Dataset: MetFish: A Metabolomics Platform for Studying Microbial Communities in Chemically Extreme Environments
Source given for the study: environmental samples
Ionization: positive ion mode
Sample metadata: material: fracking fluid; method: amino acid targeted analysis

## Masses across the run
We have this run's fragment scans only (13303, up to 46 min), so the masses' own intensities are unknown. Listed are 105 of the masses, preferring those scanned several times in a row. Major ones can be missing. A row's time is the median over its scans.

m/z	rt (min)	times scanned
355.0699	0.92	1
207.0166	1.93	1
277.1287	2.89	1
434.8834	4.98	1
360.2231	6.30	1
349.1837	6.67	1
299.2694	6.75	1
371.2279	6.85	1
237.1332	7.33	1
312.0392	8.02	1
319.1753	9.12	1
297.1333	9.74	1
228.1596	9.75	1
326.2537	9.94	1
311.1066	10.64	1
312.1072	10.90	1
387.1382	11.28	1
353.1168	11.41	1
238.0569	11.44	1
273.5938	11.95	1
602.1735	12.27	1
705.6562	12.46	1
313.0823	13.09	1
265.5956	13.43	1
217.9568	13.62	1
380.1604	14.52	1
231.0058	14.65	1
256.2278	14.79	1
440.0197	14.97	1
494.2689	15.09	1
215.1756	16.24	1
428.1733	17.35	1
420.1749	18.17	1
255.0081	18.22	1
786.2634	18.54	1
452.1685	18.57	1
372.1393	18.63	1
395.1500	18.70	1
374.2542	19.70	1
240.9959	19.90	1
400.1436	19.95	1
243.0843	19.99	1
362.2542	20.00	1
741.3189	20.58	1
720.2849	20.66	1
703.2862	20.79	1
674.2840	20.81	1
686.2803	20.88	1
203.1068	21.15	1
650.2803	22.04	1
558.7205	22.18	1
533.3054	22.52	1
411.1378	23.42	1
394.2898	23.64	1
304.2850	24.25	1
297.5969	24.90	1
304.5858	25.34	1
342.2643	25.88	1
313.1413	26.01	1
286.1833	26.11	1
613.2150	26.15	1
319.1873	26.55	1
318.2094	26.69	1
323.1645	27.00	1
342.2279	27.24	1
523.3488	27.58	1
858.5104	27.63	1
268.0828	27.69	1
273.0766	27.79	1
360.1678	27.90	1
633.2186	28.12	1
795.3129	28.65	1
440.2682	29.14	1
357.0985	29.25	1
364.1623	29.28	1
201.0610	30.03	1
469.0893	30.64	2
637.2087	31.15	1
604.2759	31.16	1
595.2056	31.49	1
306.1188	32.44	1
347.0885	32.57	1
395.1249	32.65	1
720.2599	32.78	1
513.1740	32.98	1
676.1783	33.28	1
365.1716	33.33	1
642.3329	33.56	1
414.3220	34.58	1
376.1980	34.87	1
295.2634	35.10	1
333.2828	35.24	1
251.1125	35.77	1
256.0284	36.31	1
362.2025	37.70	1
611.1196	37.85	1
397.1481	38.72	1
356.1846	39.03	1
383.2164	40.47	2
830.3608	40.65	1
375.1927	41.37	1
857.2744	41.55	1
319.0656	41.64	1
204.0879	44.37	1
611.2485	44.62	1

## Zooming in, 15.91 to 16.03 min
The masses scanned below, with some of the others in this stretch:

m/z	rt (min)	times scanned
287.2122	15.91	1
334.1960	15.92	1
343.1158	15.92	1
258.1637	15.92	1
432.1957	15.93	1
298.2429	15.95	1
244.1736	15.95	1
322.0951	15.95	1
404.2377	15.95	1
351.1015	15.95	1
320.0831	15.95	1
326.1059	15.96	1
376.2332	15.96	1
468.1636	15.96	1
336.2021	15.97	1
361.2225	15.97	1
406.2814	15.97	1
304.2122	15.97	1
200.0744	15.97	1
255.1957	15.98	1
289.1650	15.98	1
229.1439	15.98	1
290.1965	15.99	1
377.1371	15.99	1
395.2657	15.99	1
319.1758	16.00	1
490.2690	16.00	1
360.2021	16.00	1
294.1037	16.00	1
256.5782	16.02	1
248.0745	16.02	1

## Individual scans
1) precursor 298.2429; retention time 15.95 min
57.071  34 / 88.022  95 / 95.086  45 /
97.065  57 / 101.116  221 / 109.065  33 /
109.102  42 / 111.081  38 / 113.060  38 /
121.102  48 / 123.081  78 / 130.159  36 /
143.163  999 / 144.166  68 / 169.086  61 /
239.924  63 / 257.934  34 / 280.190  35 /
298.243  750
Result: By mass alone: 97.065 C6H9O+. No formula scored well. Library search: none.

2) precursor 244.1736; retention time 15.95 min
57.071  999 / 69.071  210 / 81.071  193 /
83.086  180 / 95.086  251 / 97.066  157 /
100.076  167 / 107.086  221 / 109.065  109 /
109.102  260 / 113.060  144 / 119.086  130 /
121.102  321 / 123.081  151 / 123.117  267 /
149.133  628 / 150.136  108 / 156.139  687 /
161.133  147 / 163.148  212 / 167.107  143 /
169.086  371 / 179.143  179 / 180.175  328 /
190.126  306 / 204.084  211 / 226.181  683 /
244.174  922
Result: By mass alone: 123.117 C9H15+, 109.102 C8H13+, 100.076 C5H10NO+, 97.066 C6H9O+, 95.086 C7H11+, 83.086 C6H11+, 81.071 C6H9+, 69.071 C5H9+, 57.071 C4H9+. No formula scored well. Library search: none.

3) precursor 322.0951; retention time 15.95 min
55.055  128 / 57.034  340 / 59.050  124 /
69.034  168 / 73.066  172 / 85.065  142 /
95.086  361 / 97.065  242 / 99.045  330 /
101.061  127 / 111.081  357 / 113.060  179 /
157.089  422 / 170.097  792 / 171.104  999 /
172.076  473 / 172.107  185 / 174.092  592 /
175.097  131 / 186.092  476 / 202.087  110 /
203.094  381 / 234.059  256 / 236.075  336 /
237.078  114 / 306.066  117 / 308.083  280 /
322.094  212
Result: By mass alone: 113.060 C6H9O2+, 111.081 C7H11O+, 101.061 C5H9O2+, 99.045 C5H7O2+, 97.065 C6H9O+, 95.086 C7H11+, 85.065 C5H9O+, 73.066 C4H9O+, 69.034 C4H5O+, 59.050 C3H7O+, 57.034 C3H5O+, 55.055 C4H7+. Candidate ion formulas, none certain: C12H20NO7S+, score 0.11. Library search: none.

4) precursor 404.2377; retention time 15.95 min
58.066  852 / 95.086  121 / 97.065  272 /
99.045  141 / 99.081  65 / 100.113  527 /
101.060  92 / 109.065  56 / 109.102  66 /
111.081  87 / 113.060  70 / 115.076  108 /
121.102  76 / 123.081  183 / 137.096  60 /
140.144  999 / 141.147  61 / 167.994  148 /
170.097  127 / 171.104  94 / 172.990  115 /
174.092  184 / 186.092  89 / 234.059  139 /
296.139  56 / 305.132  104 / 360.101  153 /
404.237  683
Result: By mass alone: 140.144 C9H18N+, 123.081 C8H11O+, 121.102 C9H13+, 115.076 C6H11O2+, 113.060 C6H9O2+, 111.081 C7H11O+, 109.102 C8H13+, 109.065 C7H9O+, 101.060 C5H9O2+, 100.113 C6H14N+, 99.081 C6H11O+, 99.045 C5H7O2+, 97.065 C6H9O+, 95.086 C7H11+, 58.066 C3H8N+. No formula scored well. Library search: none.

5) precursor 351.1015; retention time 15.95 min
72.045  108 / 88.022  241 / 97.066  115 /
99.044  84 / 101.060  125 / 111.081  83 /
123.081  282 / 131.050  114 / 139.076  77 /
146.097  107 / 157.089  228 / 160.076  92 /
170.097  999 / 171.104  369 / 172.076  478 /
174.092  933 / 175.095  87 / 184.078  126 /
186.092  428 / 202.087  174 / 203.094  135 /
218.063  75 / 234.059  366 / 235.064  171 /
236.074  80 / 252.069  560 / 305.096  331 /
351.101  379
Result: Level 4: C16H18N2O5S | [M+H]+.
Peaks: 351.101 = C16H19N2O5S+ precursor | 252.069 = C12H14NO3S+ | 234.059 = C12H12NO2S+ | 202.087 = C12H12NO2+ | 186.092 = C12H12NO+ | 184.078 = C12H10NO+ | 172.076 = C11H10NO+ | 160.076 = C10H10NO+ | 157.089 = C11H11N+• | 146.097 = C10H12N+ | 139.076 = C8H11O2+ | 131.050 = C9H7O+ | 123.081 = C8H11O+ | 111.081 = C7H11O+ | 101.060 = C5H9O2+ | 99.044 = C5H7O2+ | 97.066 = C6H9O+ | 88.022 = C3H6NS+ | 72.045 = C3H6NO+

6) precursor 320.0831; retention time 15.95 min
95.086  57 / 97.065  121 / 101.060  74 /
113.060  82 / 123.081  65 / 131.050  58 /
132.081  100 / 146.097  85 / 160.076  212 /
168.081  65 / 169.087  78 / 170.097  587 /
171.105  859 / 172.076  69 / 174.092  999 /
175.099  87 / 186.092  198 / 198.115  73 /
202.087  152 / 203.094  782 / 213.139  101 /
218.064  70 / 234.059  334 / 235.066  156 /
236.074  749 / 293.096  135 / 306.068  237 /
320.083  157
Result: By mass alone: 113.060 C6H9O2+, 101.060 C5H9O2+, 97.065 C6H9O+, 95.086 C7H11+. No formula scored well. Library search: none.

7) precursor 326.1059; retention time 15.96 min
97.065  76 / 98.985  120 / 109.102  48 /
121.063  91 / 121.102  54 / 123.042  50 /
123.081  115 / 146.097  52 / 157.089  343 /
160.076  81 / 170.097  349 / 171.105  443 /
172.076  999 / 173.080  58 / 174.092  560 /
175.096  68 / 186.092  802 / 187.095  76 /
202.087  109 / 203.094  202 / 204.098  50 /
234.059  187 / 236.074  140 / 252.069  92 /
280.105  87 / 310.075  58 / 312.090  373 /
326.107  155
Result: C15H20NO5S+; most likely C15H19NO5S as [M+H]+. No structure assigned. (p = 0.75).
Candidates for C15H19NO5S [M+H]+, with the chance of each: 0.13 CN(C)c1cccc2c(S(=O)(=O)OCC(O)CO)cccc12 (in silico) | 0.87 none of these
Peaks: 326.107 = C15H20NO5S+ precursor | 312.090 = C14H18NO5S+ | 310.075 = C14H16NO5S+ | 236.074 = C12H14NO2S+ | 234.059 = C12H12NO2S+ | 203.094 = C12H13NO2+• | 202.087 = C12H12NO2+ | 186.092 = C12H12NO+ | 172.076 = C11H10NO+ | 160.076 = C10H10NO+ | 157.089 = C11H11N+• | 146.097 = C10H12N+ | 123.081 = C8H11O+ | 121.102 = C9H13+ | 109.102 = C8H13+ | 97.065 = C6H9O+

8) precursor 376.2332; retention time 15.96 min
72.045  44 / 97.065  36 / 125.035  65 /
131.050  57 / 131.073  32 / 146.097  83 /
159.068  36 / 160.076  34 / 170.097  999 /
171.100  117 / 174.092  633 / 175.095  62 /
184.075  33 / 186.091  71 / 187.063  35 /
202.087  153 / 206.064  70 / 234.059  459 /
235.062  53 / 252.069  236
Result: Best ion formula, uncertain: C18H34NO7+. (p = 0.83).
Peaks: 202.087 = C12H12NO2+ | 186.091 = C12H12NO+ | 131.050 = C9H7O+

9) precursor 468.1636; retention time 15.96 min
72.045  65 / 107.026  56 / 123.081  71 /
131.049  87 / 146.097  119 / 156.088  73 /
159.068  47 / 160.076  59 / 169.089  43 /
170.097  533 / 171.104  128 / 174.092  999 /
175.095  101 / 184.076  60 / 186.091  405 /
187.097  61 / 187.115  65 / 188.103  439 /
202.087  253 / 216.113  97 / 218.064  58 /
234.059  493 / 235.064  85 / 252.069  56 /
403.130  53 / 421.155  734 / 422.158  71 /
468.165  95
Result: By mass alone: 146.097 C10H12N+, 123.081 C8H11O+, 72.045 C3H6NO+. No formula scored well. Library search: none.

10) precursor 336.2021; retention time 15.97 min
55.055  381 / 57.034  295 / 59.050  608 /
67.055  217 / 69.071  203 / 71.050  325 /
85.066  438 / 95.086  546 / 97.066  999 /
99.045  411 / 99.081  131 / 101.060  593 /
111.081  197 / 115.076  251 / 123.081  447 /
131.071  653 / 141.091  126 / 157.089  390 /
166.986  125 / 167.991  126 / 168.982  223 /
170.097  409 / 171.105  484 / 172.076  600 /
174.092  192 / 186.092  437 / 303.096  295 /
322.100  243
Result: Ion formula C15H30NO7+; adduct and structure open. (p = 0.93).
Peaks: 172.076 = C11H10NO+ | 157.089 = C11H11N+• | 141.091 = C8H13O2+ | 131.071 = C6H11O3+ | 123.081 = C8H11O+ | 115.076 = C6H11O2+ | 111.081 = C7H11O+ | 101.060 = C5H9O2+ | 99.081 = C6H11O+ | 99.045 = C5H7O2+ | 97.066 = C6H9O+ | 95.086 = C7H11+ | 85.066 = C5H9O+ | 71.050 = C4H7O+ | 69.071 = C5H9+ | 67.055 = C5H7+ | 59.050 = C3H7O+ | 57.034 = C3H5O+ | 55.055 = C4H7+

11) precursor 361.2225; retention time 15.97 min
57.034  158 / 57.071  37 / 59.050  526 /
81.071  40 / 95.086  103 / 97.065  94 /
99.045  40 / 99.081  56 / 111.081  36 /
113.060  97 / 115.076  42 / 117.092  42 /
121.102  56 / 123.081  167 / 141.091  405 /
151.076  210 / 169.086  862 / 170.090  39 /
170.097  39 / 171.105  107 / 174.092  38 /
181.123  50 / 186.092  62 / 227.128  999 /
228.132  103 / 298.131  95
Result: Best ion formula, uncertain: C18H33O7+. (p = 0.53).
Peaks: 227.128 = C12H19O4+ | 181.123 = C11H17O2+ | 169.086 = C9H13O3+ | 151.076 = C9H11O2+ | 141.091 = C8H13O2+ | 123.081 = C8H11O+ | 121.102 = C9H13+ | 117.092 = C6H13O2+ | 115.076 = C6H11O2+ | 113.060 = C6H9O2+ | 99.081 = C6H11O+ | 97.065 = C6H9O+ | 95.086 = C7H11+ | 59.050 = C3H7O+ | 57.034 = C3H5O+

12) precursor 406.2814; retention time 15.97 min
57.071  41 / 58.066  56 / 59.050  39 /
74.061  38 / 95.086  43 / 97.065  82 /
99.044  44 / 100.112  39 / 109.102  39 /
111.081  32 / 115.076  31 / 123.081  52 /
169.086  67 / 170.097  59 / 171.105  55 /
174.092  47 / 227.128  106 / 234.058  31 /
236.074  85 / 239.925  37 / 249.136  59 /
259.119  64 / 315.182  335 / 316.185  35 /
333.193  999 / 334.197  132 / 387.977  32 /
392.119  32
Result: By mass alone: 123.081 C8H11O+, 97.065 C6H9O+. Candidate ion formulas, none certain: C20H40NO7+, score 0.14. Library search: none.

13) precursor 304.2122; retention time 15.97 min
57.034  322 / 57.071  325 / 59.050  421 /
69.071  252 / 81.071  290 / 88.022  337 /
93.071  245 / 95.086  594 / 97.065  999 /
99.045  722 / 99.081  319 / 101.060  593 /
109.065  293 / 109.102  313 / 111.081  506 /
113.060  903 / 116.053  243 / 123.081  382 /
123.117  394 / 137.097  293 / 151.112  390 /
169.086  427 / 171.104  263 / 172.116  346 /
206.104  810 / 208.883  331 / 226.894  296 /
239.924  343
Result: Best ion formula, uncertain: C15H30NO5+. (p = 0.88).
Peaks: 206.104 = C8H16NO5+ | 151.112 = C10H15O+ | 137.097 = C9H13O+ | 123.117 = C9H15+ | 123.081 = C8H11O+ | 113.060 = C6H9O2+ | 111.081 = C7H11O+ | 109.102 = C8H13+ | 109.065 = C7H9O+ | 101.060 = C5H9O2+ | 99.081 = C6H11O+ | 99.045 = C5H7O2+ | 97.065 = C6H9O+ | 95.086 = C7H11+ | 93.071 = C7H9+ | 81.071 = C6H9+ | 69.071 = C5H9+ | 59.050 = C3H7O+ | 57.071 = C4H9+ | 57.034 = C3H5O+

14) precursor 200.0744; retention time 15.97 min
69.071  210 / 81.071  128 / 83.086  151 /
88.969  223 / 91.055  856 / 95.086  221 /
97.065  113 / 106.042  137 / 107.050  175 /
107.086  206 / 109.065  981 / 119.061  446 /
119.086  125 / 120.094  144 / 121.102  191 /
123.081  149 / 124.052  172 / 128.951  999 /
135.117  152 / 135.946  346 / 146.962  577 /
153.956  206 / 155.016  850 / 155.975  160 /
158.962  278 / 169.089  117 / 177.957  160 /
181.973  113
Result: Ion formula C9H14NO2S+; adduct and structure open. (p = 1.00).
Peaks: 155.016 = C7H7O2S+ | 124.052 = C7H8O2+• | 123.081 = C8H11O+ | 121.102 = C9H13+ | 120.094 = C9H12+• | 119.086 = C9H11+ | 109.065 = C7H9O+ | 107.086 = C8H11+ | 107.050 = C7H7O+ | 106.042 = C7H6O+• | 97.065 = C6H9O+ | 95.086 = C7H11+ | 91.055 = C7H7+ | 88.969 = C2HO2S+ | 83.086 = C6H11+ | 81.071 = C6H9+ | 69.071 = C5H9+

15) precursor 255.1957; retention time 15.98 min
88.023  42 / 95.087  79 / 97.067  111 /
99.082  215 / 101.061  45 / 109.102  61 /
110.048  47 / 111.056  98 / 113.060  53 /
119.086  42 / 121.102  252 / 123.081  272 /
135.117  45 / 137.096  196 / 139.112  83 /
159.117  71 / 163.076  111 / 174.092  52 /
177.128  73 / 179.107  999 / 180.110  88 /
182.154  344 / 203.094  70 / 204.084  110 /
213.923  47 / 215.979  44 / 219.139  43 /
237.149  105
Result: Best ion formula, uncertain: C15H27O3+. Some main peaks are unassigned, so the spectrum may be mixed.

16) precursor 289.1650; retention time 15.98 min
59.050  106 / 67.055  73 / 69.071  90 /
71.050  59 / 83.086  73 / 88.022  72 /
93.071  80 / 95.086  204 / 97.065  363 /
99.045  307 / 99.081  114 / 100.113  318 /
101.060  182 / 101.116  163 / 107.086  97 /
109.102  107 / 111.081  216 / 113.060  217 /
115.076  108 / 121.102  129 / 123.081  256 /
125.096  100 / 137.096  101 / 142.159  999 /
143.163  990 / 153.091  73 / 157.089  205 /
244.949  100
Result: Neutral losses: C6H12O6 to 109.102. By mass alone: 142.159 C9H20N+, 123.081 C8H11O+, 121.102 C9H13+, 115.076 C6H11O2+, 113.060 C6H9O2+, 111.081 C7H11O+, 109.102 C8H13+, 107.086 C8H11+, 101.060 C5H9O2+, 100.113 C6H14N+, 99.081 C6H11O+, 99.045 C5H7O2+, 97.065 C6H9O+, 95.086 C7H11+, 93.071 C7H9+, 83.086 C6H11+, 71.050 C4H7O+, 69.071 C5H9+, 67.055 C5H7+, 59.050 C3H7O+. No formula scored well. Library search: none.

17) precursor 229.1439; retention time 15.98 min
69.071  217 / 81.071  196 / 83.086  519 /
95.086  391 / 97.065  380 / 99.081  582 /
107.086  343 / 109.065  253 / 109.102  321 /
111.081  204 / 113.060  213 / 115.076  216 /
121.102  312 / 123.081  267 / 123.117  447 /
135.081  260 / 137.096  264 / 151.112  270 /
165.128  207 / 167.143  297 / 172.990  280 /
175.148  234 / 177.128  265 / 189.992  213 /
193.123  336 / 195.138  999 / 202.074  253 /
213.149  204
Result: Ion formula C12H21O4+; adduct and structure open. (p = 1.00).
Peaks: 193.123 = C12H17O2+ | 167.143 = C11H19O+ | 165.128 = C11H17O+ | 151.112 = C10H15O+ | 137.096 = C9H13O+ | 135.081 = C9H11O+ | 123.117 = C9H15+ | 123.081 = C8H11O+ | 121.102 = C9H13+ | 115.076 = C6H11O2+ | 113.060 = C6H9O2+ | 111.081 = C7H11O+ | 109.102 = C8H13+ | 109.065 = C7H9O+ | 107.086 = C8H11+ | 99.081 = C6H11O+ | 97.065 = C6H9O+ | 95.086 = C7H11+ | 83.086 = C6H11+ | 81.071 = C6H9+ | 69.071 = C5H9+

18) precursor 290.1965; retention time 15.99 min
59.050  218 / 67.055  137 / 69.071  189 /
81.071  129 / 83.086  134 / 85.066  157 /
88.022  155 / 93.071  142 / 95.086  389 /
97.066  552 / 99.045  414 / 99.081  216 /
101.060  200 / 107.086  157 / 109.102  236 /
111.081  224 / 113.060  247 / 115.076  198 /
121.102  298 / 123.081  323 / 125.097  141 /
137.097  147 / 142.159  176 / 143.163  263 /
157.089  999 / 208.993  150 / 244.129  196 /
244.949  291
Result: Best ion formula, uncertain: C14H28NO5+. (p = 0.81).
Peaks: 157.089 = C11H11N+• | 142.159 = C9H20N+ | 137.097 = C9H13O+ | 125.097 = C8H13O+ | 123.081 = C8H11O+ | 121.102 = C9H13+ | 115.076 = C6H11O2+ | 113.060 = C6H9O2+ | 111.081 = C7H11O+ | 109.102 = C8H13+ | 107.086 = C8H11+ | 101.060 = C5H9O2+ | 99.081 = C6H11O+ | 99.045 = C5H7O2+ | 97.066 = C6H9O+ | 95.086 = C7H11+ | 93.071 = C7H9+ | 85.066 = C5H9O+ | 83.086 = C6H11+ | 81.071 = C6H9+ | 69.071 = C5H9+ | 67.055 = C5H7+ | 59.050 = C3H7O+

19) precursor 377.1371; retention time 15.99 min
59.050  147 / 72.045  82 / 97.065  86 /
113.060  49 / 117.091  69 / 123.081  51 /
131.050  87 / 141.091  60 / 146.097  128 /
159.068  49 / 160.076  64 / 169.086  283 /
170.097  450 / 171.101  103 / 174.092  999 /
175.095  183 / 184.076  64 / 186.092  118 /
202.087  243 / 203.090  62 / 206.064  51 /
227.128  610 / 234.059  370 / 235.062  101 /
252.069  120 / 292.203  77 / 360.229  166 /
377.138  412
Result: By mass alone: 146.097 C10H12N+, 123.081 C8H11O+, 117.091 C6H13O2+, 97.065 C6H9O+, 72.045 C3H6NO+, 59.050 C3H7O+. No formula scored well. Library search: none.

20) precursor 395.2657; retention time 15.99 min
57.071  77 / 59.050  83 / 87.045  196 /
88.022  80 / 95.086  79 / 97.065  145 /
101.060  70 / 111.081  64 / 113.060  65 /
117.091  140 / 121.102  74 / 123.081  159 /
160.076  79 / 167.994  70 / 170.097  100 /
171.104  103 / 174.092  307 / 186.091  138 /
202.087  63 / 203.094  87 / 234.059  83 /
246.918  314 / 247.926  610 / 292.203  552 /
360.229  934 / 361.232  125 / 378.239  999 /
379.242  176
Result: Best ion formula, uncertain: C20H35N4O4+. (p = 0.72).
Peaks: 378.239 = C20H32N3O4+ | 360.229 = C20H30N3O3+ | 292.203 = C16H26N3O2+ | 203.094 = C10H11N4O+ | 202.087 = C12H12NO2+ | 186.091 = C12H12NO+ | 160.076 = C10H10NO+ | 123.081 = C8H11O+ | 121.102 = C9H13+ | 117.091 = C6H13O2+ | 113.060 = C6H9O2+ | 111.081 = C7H11O+ | 101.060 = C5H9O2+ | 97.065 = C6H9O+ | 95.086 = C7H11+ | 87.045 = C4H7O2+ | 59.050 = C3H7O+ | 57.071 = C4H9+

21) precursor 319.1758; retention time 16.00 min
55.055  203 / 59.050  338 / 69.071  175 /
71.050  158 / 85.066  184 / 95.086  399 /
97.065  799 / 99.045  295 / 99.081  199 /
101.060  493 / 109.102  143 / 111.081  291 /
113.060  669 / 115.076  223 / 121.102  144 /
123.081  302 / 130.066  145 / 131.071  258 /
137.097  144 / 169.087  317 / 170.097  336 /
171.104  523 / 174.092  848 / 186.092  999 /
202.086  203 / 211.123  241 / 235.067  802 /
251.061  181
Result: Best ion formula, uncertain: C15H27O7+. This ion alone may not settle the call. (p = 0.88).
Peaks: 169.087 = C9H13O3+ | 137.097 = C9H13O+ | 131.071 = C6H11O3+ | 123.081 = C8H11O+ | 121.102 = C9H13+ | 115.076 = C6H11O2+ | 113.060 = C6H9O2+ | 111.081 = C7H11O+ | 109.102 = C8H13+ | 101.060 = C5H9O2+ | 99.081 = C6H11O+ | 99.045 = C5H7O2+ | 97.065 = C6H9O+ | 95.086 = C7H11+ | 85.066 = C5H9O+ | 71.050 = C4H7O+ | 69.071 = C5H9+ | 59.050 = C3H7O+ | 55.055 = C4H7+

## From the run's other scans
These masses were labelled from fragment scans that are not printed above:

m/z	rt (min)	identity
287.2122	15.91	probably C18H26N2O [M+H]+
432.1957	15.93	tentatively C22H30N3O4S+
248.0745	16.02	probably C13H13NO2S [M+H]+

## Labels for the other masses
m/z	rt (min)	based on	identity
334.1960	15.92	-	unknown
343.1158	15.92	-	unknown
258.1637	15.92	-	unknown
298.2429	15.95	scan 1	unknown
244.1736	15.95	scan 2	unknown
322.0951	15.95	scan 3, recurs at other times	unknown (perhaps background, or a peak's tail)
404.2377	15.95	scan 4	unknown
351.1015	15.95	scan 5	probably C16H18N2O5S [M+H]+
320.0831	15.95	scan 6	unknown
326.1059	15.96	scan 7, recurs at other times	probably C15H19NO5S [M+H]+ (perhaps background, or a peak's tail)
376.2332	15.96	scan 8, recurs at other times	tentatively C18H34NO7+ (perhaps background, or a peak's tail)
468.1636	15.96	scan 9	unknown
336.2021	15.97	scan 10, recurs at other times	C15H30NO7+ (perhaps background, or a peak's tail)
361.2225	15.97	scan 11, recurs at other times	tentatively C18H33O7+ (perhaps background, or a peak's tail)
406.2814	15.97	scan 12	unknown
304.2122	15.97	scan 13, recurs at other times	tentatively C15H30NO5+ (perhaps background, or a peak's tail)
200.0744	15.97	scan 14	C9H14NO2S+
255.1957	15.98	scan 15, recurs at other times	tentatively C15H27O3+ (the spectrum may be mixed) (perhaps background, or a peak's tail)
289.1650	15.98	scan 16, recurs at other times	unknown (perhaps background, or a peak's tail)
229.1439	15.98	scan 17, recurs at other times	C12H21O4+ (perhaps background, or a peak's tail)
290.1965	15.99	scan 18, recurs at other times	tentatively C14H28NO5+ (perhaps background, or a peak's tail)
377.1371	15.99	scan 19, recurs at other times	unknown (perhaps background, or a peak's tail)
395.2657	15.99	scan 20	tentatively C20H35N4O4+
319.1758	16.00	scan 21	tentatively C15H27O7+
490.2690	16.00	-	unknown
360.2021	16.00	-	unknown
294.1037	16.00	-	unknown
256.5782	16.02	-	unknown